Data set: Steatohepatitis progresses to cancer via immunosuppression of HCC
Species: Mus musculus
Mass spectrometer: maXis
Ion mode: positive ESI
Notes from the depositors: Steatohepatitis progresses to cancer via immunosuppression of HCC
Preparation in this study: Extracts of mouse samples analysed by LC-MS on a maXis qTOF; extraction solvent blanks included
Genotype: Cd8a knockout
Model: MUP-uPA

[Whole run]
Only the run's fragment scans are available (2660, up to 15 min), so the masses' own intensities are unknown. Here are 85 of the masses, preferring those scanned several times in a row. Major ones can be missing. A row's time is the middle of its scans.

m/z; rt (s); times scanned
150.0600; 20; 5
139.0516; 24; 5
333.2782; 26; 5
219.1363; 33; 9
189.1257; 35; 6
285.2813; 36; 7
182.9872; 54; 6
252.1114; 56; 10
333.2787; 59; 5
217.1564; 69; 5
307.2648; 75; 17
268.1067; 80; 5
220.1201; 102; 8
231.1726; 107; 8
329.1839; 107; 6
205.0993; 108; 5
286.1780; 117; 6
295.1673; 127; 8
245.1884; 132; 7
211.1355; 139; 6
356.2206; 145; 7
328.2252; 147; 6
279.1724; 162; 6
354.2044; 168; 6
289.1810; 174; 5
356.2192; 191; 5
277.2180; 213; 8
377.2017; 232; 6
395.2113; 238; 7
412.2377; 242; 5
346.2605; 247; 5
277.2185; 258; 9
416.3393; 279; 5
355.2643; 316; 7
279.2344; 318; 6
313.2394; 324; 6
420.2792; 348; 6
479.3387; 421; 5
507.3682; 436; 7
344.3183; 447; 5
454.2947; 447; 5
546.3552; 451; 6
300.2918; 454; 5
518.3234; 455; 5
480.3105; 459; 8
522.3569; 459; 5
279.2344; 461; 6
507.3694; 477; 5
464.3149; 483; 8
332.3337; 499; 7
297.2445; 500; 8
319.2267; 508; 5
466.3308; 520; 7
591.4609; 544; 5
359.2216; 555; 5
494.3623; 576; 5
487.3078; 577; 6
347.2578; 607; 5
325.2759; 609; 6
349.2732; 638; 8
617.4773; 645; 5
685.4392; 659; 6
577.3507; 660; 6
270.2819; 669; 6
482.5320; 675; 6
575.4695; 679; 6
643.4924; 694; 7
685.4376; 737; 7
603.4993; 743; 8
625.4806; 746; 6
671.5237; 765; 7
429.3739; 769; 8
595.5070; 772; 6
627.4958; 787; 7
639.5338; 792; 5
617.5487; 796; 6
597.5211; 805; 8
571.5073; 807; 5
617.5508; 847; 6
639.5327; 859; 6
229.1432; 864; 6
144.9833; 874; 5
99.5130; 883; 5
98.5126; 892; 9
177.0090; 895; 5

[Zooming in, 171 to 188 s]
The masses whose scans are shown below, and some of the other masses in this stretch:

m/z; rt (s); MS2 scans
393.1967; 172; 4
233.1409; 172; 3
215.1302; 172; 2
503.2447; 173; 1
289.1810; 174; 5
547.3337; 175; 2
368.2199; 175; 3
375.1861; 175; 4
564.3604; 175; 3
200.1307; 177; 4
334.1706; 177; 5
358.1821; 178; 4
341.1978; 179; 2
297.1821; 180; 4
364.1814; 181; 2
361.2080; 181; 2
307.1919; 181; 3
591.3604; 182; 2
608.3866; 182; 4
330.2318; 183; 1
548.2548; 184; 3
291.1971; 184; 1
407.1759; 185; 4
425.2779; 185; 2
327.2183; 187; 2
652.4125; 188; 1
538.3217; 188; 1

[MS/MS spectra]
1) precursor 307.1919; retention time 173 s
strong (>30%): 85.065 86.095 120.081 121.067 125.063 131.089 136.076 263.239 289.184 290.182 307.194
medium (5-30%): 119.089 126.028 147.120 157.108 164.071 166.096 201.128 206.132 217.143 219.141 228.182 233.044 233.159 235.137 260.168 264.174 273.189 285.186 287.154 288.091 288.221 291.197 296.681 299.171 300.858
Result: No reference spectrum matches. No confident formula. Small ions: 120.081 C8H10N+, 86.095 C5H12N+.

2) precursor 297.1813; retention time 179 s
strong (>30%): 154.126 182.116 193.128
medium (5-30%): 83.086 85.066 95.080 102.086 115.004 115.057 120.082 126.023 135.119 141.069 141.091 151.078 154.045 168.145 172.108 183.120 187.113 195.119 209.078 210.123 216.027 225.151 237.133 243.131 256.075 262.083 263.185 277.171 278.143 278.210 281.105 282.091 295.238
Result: Best ion formula, uncertain: C15H25N2O4+. This scan alone may not settle the call. Much of the strong signal is not assigned to this ion.

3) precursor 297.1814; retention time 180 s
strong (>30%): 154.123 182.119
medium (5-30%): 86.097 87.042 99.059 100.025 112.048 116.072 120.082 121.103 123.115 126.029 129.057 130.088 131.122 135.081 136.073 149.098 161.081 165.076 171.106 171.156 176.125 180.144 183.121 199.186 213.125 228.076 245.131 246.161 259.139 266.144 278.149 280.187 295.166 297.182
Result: Best ion formula, uncertain: C15H25N2O4+. This scan alone may not settle the call. Much of the strong signal is not assigned to this ion.

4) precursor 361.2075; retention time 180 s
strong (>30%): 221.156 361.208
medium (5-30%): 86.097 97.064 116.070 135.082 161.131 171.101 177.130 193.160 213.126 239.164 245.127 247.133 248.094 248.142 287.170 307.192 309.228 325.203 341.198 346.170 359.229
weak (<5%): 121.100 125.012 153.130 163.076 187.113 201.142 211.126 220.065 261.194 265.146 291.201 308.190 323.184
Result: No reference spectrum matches. No confident formula. Mass differences fit HF to 341.198. Small ions: 116.070 C5H10NO2+, 86.097 C5H12N+.

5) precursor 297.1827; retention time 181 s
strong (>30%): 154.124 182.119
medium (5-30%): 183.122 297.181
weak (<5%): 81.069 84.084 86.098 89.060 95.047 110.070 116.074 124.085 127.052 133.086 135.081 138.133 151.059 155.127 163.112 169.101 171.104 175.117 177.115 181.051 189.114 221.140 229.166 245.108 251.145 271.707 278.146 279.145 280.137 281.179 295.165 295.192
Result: Likely formula C15H24N2O4 ([M+H]+, ion C15H25N2O4+). Confidence 0.71.
Fragment ions: 297.181 precursor; 182.119 C10H16NO2+; 154.124 C9H16NO+

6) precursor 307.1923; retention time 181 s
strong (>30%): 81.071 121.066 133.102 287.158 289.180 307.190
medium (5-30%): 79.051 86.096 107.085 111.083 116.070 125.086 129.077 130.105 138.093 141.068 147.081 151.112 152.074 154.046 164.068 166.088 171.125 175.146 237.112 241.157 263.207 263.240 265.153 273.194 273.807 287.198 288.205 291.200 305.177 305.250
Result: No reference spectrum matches. No confident formula. Mass differences fit H2O to 289.180. Small ions: 86.096 C5H12N+, 81.071 C6H9+.

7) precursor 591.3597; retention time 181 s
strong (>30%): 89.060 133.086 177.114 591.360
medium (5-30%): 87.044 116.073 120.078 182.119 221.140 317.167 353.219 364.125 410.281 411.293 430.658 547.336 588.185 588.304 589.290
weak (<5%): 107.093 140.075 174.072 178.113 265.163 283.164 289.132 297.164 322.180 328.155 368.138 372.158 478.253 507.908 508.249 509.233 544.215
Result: [M+H]+ of C26H54O14, probably HO-PEG13-OH, OCCOCCOCCOCCOCCOCCOCCOCCOCCOCCOCCOCCOCCO. Confidence 0.83. Class: Organooxygen compounds.
Chance of each structure for C26H54O14 [M+H]+: HO-PEG13-OH, OCCOCCOCCOCCOCCOCCOCCOCCOCCOCCOCCOCCOCCO, p=83%; something else, p=17%
Fragment ions: 591.360 precursor; 547.336 C24H51O13+ loss of C2H4O; 411.293 C20H43O8+; 353.219 C16H33O8+ (piece *CCOCCOCCOCCOCCOCCOCCOCCO); 297.164 C23H21+; 265.163 C12H25O6+ (piece *CCOCCOCCOCCOCCOCCO); 221.140 C10H21O5+ (piece *CCOCCOCCOCCOCCO); 133.086 C6H13O3+ (piece *CCOCCOCCO); 89.060 C4H9O2+ (piece *CCOCCO); 87.044 C4H7O2+

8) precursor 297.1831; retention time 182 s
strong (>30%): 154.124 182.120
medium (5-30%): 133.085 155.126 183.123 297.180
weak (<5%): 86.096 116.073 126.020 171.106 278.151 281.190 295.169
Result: Best ion formula, uncertain: C15H25N2O4+. This scan alone may not settle the call. Much of the strong signal is not assigned to this ion.

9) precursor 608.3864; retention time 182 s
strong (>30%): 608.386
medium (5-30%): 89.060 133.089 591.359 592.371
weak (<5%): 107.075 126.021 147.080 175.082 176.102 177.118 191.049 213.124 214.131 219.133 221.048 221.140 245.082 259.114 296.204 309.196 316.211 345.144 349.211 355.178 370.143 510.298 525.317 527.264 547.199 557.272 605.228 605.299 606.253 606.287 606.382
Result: Comes out with scan 7, and the two masses fit one molecule, C26H54O14, as [M+H]+ there and [M+NH4]+ here. The ion is then C26H58NO14+.
Fragment ions: 608.386 precursor; 591.359 C26H55O14+ loss of NH3; 316.211 C16H30NO5+; 296.204 C13H30NO6+; 259.114 C19H15O+; 245.082 C14H13O4+; 147.080 C10H11O+; 89.060 C4H9O2+

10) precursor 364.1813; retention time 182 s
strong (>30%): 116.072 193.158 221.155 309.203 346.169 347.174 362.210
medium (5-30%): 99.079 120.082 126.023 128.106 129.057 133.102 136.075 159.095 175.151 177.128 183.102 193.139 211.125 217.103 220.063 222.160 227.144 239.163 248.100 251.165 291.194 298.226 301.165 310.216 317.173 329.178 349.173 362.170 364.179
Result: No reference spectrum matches. No confident formula. Mass differences fit H2O to 346.169. Small ions: 116.072 C5H10NO2+.

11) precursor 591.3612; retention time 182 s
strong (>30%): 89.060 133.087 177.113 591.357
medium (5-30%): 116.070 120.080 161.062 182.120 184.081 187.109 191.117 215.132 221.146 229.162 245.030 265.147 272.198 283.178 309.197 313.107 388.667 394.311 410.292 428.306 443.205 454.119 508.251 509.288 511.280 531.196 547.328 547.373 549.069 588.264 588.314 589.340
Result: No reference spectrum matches. No confident formula. Mass differences fit CO2 to 547.373. Small ions: 116.070 C5H10NO2+, 89.060 C4H9O2+.

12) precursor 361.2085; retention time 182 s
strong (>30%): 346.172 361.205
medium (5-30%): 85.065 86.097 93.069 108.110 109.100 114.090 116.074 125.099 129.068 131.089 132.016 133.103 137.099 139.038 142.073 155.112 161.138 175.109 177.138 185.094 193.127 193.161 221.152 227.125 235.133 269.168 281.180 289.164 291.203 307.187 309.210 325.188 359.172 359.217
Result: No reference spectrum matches. No confident formula. Mass differences fit 2 H2O to 325.188. Small ions: 161.138 C6H17N4O+, 86.097 C5H12N+.

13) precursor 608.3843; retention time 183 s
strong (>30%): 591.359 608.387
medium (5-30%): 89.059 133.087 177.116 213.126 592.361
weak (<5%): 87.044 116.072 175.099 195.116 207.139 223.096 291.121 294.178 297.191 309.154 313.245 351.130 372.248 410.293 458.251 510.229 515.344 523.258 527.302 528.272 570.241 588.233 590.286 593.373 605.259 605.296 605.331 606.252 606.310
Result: Appears at about the same time as scan 7, and together they fit one molecule, C26H54O14, as [M+H]+ there and [M+NH4]+ here. The ion is then C26H58NO14+.
Fragment ions: 608.387 precursor; 591.359 C26H55O14+ loss of NH3; 527.302 C24H47O12+; 515.344 C24H51O11+ loss of C2H7NO3; 309.154 C13H25O8+; 297.191 C13H29O7+; 291.121 C16H19O5+; 223.096 C12H15O4+; 213.126 C15H17O+; 207.139 C13H19O2+; 195.116 C15H15+; 133.087 C6H13O3+; 89.059 C4H9O2+; 87.044 C4H7O2+

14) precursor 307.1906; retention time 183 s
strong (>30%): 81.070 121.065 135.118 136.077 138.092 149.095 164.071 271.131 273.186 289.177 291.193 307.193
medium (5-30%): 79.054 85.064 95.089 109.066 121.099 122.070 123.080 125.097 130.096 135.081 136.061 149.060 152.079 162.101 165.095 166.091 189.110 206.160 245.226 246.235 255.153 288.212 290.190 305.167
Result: Best ion formula, uncertain: C18H27O4+. Another ion of the same compound would help confirm this.

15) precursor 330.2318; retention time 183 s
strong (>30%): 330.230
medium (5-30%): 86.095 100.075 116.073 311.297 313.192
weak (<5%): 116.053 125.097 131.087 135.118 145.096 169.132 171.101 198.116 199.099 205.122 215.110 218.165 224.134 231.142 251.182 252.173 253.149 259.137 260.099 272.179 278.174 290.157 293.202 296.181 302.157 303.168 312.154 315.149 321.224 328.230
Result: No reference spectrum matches. No confident formula. Small ions: 135.118 C10H15+, 86.095 C5H12N+.

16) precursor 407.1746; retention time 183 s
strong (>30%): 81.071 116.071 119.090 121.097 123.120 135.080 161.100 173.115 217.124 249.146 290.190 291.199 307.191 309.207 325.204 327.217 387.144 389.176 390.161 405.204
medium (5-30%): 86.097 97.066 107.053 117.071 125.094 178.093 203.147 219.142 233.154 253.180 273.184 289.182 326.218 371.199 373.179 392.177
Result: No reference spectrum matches. No confident formula. Mass differences fit HCl to 371.199, SO3 to 327.217. Small ions: 116.071 C5H10NO2+, 86.097 C5H12N+, 81.071 C6H9+.

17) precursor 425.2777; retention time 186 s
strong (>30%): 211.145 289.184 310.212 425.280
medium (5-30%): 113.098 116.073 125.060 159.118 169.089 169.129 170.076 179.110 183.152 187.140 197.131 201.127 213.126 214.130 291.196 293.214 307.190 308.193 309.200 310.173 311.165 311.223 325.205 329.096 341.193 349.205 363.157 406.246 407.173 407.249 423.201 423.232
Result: Likely formula C21H36N4O5 ([M+H]+, ion C21H37N4O5+). This scan alone may not settle the call. Confidence 0.90.
Chance of each structure for C21H36N4O5 [M+H]+: CC(C)CC(N)C(=O)N1CCCC1C(=O)NC(C(=O)N1CCCC1C(=O)O)C(C)C (in silico), p=6%; CCC(C)C(N)C(=O)N1CCCC1C(=O)NC(C(=O)N1CCCC1C(=O)O)C(C)C (in silico), p=4%; something else, p=90%
Fragment ions: 425.280 precursor; 325.205 C19H25N4O+; 310.212 C16H28N3O3+; 310.173 C15H24N3O4+; 293.214 C18H29O3+; 291.196 C18H27O3+; 289.184 C12H25N4O4+; 211.145 C11H19N2O2+; 201.127 C14H17O+; 197.131 C15H17+; 170.076 C3H12N3O5+; 159.118 C12H15+; 125.060 C7H9O2+; 113.098 C7H13O+

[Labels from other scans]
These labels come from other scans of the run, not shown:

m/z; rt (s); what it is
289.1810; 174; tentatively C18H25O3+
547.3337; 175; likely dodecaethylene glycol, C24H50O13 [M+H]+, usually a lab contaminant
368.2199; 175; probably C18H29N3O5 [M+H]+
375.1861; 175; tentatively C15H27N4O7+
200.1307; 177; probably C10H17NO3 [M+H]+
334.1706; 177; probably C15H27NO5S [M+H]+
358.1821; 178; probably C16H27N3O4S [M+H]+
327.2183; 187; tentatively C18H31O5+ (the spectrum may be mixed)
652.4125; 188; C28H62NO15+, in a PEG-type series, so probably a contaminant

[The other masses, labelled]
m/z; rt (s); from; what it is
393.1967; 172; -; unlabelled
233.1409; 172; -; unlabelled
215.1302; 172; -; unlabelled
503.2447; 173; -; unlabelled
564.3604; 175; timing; probably [M+NH4]+ of the molecule that gives 547.3337 (likely dodecaethylene glycol), usually a lab contaminant
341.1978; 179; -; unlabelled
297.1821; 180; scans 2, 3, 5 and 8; probably C15H24N2O4 [M+H]+
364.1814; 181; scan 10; unlabelled
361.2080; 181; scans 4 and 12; unlabelled
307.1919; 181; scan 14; tentatively C18H27O4+
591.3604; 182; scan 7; likely HO-PEG13-OH, C26H54O14 [M+H]+, usually a lab contaminant
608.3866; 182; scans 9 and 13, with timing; probably [M+NH4]+ of the molecule that gives 591.3604 (likely HO-PEG13-OH), usually a lab contaminant
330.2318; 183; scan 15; unlabelled
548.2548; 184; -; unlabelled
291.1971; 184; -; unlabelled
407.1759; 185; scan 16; unlabelled
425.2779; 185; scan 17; probably C21H36N4O5 [M+H]+
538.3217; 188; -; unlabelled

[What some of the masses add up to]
- At 175 s, 2 masses probably come from one molecule, likely dodecaethylene glycol (C24H50O13), usually a lab contaminant: 547.3337 [M+H]+ and 564.3604 [M+NH4]+.
- At 182 s, 2 masses probably come from one molecule, likely HO-PEG13-OH (C26H54O14), usually a lab contaminant: 591.3604 [M+H]+ and 608.3866 [M+NH4]+.